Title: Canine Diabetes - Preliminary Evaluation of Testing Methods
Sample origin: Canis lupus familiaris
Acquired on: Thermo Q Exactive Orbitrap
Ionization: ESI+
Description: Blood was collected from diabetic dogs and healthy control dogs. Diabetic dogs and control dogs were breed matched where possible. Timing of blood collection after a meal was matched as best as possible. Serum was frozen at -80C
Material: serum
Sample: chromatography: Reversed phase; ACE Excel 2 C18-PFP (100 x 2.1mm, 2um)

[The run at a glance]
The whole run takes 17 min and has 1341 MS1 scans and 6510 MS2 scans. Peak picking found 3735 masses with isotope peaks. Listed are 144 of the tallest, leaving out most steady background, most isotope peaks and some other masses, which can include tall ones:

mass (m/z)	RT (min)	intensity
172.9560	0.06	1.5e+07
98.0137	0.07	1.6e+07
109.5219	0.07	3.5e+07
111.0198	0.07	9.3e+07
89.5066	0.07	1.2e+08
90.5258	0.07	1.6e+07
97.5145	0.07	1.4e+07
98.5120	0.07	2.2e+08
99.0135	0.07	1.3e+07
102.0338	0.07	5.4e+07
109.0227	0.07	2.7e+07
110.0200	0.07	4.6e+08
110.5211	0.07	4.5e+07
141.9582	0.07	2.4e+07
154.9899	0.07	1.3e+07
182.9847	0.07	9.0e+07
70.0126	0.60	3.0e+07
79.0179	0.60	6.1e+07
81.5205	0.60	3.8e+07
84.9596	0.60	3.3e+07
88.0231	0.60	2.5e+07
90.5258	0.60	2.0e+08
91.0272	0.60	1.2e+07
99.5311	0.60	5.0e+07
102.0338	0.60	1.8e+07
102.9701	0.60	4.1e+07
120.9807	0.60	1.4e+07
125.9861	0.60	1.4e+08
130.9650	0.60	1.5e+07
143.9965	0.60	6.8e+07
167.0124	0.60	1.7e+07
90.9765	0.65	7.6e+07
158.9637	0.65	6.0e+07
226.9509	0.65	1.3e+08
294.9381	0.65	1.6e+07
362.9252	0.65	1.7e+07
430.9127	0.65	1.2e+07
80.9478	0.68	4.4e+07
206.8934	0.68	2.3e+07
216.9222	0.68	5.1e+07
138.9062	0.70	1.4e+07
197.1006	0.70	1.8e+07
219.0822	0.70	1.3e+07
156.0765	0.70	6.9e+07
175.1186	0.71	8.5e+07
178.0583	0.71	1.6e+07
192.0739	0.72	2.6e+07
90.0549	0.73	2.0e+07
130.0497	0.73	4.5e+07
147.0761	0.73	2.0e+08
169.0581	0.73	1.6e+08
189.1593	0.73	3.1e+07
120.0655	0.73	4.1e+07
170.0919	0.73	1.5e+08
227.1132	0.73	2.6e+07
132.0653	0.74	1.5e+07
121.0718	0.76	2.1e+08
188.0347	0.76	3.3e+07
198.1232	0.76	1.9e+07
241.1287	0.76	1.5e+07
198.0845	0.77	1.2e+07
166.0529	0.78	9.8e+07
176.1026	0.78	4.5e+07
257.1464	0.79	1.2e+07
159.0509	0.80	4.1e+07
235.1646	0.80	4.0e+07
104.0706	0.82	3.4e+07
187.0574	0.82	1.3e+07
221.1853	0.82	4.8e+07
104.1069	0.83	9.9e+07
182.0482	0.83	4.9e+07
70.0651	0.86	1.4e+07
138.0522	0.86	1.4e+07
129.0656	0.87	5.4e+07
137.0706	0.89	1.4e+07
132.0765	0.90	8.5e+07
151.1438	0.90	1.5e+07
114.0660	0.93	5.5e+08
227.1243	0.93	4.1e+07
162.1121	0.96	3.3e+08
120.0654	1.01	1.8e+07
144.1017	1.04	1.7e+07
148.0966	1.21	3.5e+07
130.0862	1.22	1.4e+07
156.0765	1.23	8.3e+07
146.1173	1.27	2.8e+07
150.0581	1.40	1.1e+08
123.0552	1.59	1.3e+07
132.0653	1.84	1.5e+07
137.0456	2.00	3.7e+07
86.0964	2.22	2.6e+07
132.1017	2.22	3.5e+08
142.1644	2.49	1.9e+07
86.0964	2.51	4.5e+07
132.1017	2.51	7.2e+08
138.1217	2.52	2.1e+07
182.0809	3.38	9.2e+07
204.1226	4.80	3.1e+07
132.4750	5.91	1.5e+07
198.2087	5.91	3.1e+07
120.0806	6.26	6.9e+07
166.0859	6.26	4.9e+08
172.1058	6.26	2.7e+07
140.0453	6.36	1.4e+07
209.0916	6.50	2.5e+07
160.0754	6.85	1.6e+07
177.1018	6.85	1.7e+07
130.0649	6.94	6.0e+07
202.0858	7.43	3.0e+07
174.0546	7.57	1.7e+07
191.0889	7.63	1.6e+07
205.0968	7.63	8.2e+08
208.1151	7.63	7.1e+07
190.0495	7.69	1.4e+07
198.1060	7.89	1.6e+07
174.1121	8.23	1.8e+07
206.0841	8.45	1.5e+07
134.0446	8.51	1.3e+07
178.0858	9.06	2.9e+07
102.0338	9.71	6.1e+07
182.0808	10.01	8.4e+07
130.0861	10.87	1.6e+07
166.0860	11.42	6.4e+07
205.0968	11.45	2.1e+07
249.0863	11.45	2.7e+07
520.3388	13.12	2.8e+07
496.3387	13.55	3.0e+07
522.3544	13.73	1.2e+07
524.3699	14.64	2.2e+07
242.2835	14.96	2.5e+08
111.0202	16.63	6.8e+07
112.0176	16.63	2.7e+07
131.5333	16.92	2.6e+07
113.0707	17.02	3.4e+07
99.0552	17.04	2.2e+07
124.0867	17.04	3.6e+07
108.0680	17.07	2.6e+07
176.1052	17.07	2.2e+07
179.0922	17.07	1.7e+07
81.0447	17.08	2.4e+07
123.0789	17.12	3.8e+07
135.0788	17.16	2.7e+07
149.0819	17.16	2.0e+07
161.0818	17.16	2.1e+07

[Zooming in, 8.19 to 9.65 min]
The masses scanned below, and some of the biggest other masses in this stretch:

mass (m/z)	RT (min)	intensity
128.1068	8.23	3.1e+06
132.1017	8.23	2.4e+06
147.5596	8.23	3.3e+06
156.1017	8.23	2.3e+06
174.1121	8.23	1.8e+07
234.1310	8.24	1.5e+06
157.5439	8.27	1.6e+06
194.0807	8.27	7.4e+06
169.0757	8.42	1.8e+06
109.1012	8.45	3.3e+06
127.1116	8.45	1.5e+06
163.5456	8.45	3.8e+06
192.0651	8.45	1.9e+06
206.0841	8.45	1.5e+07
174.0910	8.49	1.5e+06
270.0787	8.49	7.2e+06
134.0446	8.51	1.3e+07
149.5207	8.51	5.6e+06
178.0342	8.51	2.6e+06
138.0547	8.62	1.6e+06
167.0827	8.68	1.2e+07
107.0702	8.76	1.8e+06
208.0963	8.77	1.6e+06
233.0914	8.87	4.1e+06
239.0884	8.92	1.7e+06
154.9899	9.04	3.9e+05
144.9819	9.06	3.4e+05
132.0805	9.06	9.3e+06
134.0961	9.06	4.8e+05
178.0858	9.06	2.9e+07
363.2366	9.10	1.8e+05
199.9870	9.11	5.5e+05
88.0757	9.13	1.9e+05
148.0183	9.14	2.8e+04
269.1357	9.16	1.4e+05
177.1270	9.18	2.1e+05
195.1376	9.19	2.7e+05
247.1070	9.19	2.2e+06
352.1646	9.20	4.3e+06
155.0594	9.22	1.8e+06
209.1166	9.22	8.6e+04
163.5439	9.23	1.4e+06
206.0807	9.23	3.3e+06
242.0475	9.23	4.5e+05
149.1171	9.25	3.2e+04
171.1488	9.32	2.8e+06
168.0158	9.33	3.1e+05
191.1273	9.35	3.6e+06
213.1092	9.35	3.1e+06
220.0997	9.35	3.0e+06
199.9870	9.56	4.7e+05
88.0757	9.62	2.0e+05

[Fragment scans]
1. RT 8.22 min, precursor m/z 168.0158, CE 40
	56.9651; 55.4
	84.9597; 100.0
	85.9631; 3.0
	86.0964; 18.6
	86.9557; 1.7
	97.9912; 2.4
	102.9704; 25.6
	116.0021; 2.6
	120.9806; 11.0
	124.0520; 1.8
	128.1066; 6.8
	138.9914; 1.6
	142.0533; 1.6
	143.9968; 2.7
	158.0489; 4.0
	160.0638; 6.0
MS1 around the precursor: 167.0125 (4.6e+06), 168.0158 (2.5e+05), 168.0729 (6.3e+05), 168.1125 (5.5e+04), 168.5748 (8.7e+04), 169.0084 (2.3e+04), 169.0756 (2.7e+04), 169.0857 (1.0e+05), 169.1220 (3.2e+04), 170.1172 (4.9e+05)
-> Reads as inorganic or metal-containing ion. The spectrum may be mixed.

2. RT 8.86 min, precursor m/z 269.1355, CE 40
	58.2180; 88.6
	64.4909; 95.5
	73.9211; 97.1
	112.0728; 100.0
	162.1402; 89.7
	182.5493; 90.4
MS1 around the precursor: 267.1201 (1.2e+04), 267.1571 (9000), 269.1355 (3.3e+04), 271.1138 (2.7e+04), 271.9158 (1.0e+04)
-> Ion formula probably C12H22NaO5+. This ion alone may not settle the call. Much of the strong signal is not assigned to this ion.

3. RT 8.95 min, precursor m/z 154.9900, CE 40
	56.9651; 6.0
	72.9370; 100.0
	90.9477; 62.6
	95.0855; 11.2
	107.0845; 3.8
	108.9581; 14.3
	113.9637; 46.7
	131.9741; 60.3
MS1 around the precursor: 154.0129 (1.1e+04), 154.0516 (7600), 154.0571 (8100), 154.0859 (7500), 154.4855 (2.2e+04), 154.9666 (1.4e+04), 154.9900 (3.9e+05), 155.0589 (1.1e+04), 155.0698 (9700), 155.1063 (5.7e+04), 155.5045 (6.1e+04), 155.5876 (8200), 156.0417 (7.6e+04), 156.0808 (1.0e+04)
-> Reads as inorganic or metal-containing ion.

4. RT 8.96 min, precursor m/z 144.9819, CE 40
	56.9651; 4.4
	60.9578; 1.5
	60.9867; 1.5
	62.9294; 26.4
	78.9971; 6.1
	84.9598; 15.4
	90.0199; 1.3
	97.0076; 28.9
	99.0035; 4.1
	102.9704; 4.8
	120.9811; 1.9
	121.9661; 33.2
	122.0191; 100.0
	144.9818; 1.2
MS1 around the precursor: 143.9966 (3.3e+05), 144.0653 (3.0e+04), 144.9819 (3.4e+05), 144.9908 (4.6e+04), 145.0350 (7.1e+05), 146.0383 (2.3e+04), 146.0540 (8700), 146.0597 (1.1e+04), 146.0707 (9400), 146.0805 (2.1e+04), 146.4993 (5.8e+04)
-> Reads as inorganic or metal-containing ion. The spectrum may be mixed.

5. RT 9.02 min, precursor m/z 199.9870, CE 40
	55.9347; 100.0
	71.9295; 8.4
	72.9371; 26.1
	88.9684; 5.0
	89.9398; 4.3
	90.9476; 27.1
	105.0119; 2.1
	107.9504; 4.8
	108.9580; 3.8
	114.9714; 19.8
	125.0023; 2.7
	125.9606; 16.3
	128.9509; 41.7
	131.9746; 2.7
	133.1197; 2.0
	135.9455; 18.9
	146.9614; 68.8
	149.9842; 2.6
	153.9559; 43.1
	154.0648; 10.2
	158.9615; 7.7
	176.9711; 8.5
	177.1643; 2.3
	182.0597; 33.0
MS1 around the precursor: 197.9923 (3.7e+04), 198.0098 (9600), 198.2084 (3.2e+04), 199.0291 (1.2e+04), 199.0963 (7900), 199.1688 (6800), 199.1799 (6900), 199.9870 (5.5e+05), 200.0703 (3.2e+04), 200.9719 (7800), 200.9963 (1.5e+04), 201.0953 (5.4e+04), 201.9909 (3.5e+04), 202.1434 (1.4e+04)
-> Reads as inorganic or metal-containing ion.

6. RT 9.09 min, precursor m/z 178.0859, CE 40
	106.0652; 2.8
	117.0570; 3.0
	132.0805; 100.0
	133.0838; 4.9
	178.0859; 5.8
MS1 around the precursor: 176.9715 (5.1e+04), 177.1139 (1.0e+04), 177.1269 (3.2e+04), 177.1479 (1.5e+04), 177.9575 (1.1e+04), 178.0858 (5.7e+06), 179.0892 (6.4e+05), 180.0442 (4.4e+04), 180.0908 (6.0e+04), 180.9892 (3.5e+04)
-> Likely formula C10H11NO2 ([M+H]+, ion C10H12NO2+).
Peaks: 178.0859 C10H12NO2+ (precursor); 132.0805 C9H10N+
Chance of each structure for C10H11NO2 [M+H]+: 1,2,3,4-tetrahydroquinoline-2-carboxylic acid, O=C(O)C1CCc2ccccc2N1 0.44; 1,2,3,4-tetrahydroquinolin-2-yl formate, O=COC1CCc2ccccc2N1 0.04; other 0.52

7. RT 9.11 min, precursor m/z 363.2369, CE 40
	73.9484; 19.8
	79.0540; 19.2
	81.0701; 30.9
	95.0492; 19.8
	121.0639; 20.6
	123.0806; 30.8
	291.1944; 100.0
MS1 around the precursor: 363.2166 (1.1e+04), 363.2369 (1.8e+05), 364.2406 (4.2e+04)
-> Ion formula probably C18H35O7+. This ion alone may not settle the call.
Peaks: 291.1944 C18H27O3+; 123.0806 C8H11O+; 121.0639 C8H9O+; 95.0492 C6H7O+; 81.0701 C6H9+; 79.0540 C6H7+

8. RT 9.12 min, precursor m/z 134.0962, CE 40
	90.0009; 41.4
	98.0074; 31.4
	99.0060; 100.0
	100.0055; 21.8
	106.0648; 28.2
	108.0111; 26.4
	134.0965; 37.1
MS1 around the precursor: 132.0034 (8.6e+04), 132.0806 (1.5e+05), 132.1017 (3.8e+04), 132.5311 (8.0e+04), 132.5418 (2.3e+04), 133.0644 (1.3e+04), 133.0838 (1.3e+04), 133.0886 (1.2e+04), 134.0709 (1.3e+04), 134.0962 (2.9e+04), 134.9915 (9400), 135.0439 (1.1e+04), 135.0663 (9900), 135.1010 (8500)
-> Neutral losses: C2H4 to 106.0648.

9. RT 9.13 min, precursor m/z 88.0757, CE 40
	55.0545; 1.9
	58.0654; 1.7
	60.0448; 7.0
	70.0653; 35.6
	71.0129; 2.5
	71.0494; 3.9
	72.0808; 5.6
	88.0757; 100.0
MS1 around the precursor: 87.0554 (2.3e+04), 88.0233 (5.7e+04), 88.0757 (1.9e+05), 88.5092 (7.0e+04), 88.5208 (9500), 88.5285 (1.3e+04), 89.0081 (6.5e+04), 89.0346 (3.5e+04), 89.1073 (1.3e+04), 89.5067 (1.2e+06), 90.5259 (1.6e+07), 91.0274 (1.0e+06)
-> Likely formula C4H9NO ([M+H]+, ion C4H10NO+).
Peaks: 88.0757 C4H10NO+ (precursor); 71.0494 C4H7O+; 70.0653 C4H8N+; 60.0448 C2H6NO+; 58.0654 C3H8N+
Chance of each structure for C4H9NO [M+H]+: 3-aminobut-3-en-2-ol, C=C(N)C(C)O 0.12; 1-aminobut-3-en-1-ol, C=CCC(N)O 0.04; 2-methylazetidin-2-ol, CC1(O)CCN1 0.04; other 0.80

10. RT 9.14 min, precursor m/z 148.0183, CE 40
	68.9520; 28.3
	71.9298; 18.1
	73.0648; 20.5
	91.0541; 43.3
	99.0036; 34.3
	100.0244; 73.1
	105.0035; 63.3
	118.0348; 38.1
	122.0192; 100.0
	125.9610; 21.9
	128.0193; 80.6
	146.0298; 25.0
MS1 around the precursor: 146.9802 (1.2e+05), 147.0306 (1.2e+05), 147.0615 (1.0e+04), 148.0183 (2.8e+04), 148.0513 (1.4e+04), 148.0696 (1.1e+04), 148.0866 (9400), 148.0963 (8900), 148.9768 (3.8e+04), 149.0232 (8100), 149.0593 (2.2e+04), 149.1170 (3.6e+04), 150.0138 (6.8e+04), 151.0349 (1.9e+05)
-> Unassigned. The spectrum may be mixed.

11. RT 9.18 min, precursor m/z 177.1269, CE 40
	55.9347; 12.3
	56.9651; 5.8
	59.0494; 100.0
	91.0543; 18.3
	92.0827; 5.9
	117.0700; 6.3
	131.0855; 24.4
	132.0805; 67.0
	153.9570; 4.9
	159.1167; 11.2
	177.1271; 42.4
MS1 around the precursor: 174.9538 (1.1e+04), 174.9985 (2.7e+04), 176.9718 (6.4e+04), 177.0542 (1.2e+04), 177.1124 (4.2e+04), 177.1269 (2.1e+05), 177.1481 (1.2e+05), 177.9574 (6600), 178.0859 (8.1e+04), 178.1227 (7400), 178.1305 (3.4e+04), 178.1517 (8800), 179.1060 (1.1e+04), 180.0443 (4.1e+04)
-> Composition C12H17O+; not identified further.
Peaks: 177.1271 C12H17O+ (precursor); 159.1167 C12H15+; 131.0855 C10H11+; 117.0700 C9H9+; 91.0543 C7H7+; 59.0494 C3H7O+

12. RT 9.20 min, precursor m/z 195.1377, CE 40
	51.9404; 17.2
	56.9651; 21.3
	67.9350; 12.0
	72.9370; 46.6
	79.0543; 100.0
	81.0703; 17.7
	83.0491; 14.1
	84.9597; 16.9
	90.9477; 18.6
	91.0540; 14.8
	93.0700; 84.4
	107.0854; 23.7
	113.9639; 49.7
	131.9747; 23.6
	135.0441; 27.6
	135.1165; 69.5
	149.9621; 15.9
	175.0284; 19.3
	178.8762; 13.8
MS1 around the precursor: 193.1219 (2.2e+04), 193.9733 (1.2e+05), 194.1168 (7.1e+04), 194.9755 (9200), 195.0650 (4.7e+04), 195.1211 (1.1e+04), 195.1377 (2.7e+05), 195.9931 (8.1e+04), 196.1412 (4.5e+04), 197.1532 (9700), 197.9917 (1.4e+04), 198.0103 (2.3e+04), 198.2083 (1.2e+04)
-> Composition C12H19O2+; not identified further.
Peaks: 135.1165 C10H15+; 107.0854 C8H11+; 93.0700 C7H9+; 91.0540 C7H7+; 83.0491 C5H7O+; 81.0703 C6H9+; 79.0543 C6H7+
Chance of each structure for C12H18O2 [M+H]+: Myrtenyl acetate, CC(=O)OCC1=CCC2CC1C2(C)C 0.07; (2,6-dimethyl-6-bicyclo[3.1.1]hept-2-enyl)methyl acetate, CC(=O)OCC1(C)C2CC=C(C)C1C2 0.03; other 0.90

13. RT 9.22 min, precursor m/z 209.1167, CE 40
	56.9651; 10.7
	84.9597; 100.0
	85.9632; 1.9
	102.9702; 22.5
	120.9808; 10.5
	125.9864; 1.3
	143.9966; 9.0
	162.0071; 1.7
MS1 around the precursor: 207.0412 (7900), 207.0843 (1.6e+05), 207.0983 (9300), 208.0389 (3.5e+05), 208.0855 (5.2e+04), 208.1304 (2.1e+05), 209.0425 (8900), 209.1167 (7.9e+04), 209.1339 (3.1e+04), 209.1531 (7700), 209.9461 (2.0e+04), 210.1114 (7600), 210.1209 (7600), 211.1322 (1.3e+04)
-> Ion formula probably C12H17O3+. The call may need more than this one scan. Much of the strong signal is not assigned to this ion.

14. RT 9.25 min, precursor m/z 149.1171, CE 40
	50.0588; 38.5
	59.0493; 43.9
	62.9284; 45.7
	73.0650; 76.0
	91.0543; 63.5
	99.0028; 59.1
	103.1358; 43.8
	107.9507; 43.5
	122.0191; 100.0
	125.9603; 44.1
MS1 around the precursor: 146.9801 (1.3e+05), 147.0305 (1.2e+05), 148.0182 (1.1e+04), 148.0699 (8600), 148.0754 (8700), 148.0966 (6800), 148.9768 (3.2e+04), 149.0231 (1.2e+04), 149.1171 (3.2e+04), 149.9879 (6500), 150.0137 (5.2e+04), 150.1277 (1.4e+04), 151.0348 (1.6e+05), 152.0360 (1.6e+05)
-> Likely formula C7H16O3 ([M+H]+, ion C7H17O3+). Much of the strong signal is not assigned to this ion. The spectrum may be mixed.

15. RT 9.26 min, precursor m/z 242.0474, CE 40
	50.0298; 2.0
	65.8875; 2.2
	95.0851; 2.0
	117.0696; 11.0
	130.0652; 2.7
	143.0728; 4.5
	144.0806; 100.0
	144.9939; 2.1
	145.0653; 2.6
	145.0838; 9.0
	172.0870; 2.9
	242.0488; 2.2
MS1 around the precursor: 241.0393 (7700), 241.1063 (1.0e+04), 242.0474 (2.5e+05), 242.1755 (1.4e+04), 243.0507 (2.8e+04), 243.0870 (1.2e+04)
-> C10H12NO4S+ fits the precursor's mass; [M+H]+ of C10H11NO4S. Structure not assigned.
Peaks: 242.0488 C10H12NO4S+ (precursor); 144.0806 C10H10N+; 117.0696 C9H9+

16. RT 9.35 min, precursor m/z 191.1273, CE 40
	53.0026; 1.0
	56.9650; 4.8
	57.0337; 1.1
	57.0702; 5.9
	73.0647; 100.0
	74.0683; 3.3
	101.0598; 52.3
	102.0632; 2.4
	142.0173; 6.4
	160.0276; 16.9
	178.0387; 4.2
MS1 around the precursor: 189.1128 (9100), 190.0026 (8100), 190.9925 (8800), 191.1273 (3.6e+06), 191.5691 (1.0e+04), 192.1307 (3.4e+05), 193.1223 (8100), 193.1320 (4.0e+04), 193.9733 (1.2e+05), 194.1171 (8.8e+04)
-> Likely formula C9H18O4 ([M+H]+, ion C9H19O4+).
Peaks: 101.0598 C5H9O2+; 73.0647 C4H9O+; 57.0702 C4H9+
Chance of each structure for C9H18O4 [M+H]+: 1-(1-methoxypropan-2-yloxy)propan-2-yl acetate, COCC(C)OCC(C)OC(C)=O 0.43; 2-(1-methoxypropan-2-yloxy)propyl acetate, COCC(C)OC(C)COC(C)=O 0.06; 2-(2-methoxypropoxy)propyl acetate, COC(C)COC(C)COC(C)=O 0.04; other 0.47

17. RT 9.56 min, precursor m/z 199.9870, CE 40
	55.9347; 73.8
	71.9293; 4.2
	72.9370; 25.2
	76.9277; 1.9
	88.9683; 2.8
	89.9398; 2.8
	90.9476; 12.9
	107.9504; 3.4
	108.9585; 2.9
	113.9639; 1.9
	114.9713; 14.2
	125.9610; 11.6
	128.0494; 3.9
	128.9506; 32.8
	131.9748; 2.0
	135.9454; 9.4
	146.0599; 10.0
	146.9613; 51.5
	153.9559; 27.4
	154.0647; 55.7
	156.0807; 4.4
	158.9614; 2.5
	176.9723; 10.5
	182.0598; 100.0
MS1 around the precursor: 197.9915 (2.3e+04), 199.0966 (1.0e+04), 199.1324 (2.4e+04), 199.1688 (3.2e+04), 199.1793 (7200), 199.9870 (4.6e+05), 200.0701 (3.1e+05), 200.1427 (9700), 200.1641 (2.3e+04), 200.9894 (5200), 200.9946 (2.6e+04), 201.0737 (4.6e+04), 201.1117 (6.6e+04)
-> Reads as inorganic or metal-containing ion.

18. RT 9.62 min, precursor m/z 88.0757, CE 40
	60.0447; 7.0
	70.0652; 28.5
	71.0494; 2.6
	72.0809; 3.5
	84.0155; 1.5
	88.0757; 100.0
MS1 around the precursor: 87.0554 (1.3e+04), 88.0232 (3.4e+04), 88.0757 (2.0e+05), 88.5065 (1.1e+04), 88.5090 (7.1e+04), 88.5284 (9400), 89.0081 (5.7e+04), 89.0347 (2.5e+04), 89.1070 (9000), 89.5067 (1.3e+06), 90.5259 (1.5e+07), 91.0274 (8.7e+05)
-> Likely formula C4H9NO ([M+H]+, ion C4H10NO+).
Peaks: 88.0757 C4H10NO+ (precursor); 71.0494 C4H7O+; 70.0652 C4H8N+; 60.0447 C2H6NO+

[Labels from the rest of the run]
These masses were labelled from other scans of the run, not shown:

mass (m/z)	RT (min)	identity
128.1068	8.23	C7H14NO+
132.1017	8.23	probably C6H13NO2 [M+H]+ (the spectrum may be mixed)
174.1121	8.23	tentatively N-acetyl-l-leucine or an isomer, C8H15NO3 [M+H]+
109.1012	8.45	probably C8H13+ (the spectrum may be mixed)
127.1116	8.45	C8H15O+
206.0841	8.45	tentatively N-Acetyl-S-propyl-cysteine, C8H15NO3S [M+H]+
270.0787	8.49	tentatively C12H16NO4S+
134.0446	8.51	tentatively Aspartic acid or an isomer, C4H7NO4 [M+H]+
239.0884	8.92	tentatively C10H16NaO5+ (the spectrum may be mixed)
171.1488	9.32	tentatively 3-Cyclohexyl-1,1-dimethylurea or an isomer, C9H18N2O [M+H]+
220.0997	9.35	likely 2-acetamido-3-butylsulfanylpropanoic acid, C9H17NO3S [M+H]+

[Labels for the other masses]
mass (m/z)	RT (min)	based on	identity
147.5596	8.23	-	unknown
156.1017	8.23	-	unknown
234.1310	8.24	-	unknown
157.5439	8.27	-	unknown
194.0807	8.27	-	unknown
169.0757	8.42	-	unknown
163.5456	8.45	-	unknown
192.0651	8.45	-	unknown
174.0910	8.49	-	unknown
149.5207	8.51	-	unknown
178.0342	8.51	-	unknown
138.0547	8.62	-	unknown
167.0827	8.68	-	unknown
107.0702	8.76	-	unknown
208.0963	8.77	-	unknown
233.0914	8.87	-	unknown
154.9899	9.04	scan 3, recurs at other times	probably an inorganic or metal-containing ion (perhaps background, or a peak's tail)
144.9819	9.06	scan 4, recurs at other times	probably an inorganic or metal-containing ion (perhaps background, or a peak's tail)
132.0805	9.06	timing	probably an in-source fragment of the molecule that gives 178.0858 (C10H11NO2)
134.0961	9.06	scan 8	unknown
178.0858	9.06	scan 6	probably C10H11NO2 [M+H]+
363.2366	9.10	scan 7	tentatively C18H35O7+
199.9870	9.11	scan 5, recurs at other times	probably an inorganic or metal-containing ion (perhaps background, or a peak's tail)
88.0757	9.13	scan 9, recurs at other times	probably C4H9NO [M+H]+ (perhaps background, or a peak's tail)
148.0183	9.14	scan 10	unknown
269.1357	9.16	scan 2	tentatively C12H22NaO5+ (the spectrum may be mixed)
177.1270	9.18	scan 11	C12H17O+
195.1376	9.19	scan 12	C12H19O2+
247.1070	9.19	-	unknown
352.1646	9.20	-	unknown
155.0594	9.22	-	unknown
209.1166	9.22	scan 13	tentatively C12H17O3+ (the spectrum may be mixed)
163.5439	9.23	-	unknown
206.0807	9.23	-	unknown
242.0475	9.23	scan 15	probably C10H11NO4S [M+H]+
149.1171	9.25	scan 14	probably C7H16O3 [M+H]+ (the spectrum may be mixed)
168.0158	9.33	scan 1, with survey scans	probably an isotope peak of 167.0125
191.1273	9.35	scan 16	probably C9H18O4 [M+H]+
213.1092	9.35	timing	probably [M+Na]+ of the molecule that gives 191.1273 (C9H18O4)
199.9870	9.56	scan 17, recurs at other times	probably an inorganic or metal-containing ion (perhaps background, or a peak's tail)
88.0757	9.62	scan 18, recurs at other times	probably C4H9NO [M+H]+ (perhaps background, or a peak's tail)

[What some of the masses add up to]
- At 9.06 min, 2 masses probably come from one molecule, C10H11NO2: 178.0858 [M+H]+ and 132.0805 fragment.
- At 9.35 min, 2 masses probably come from one molecule, C9H18O4: 191.1273 [M+H]+ and 213.1092 [M+Na]+.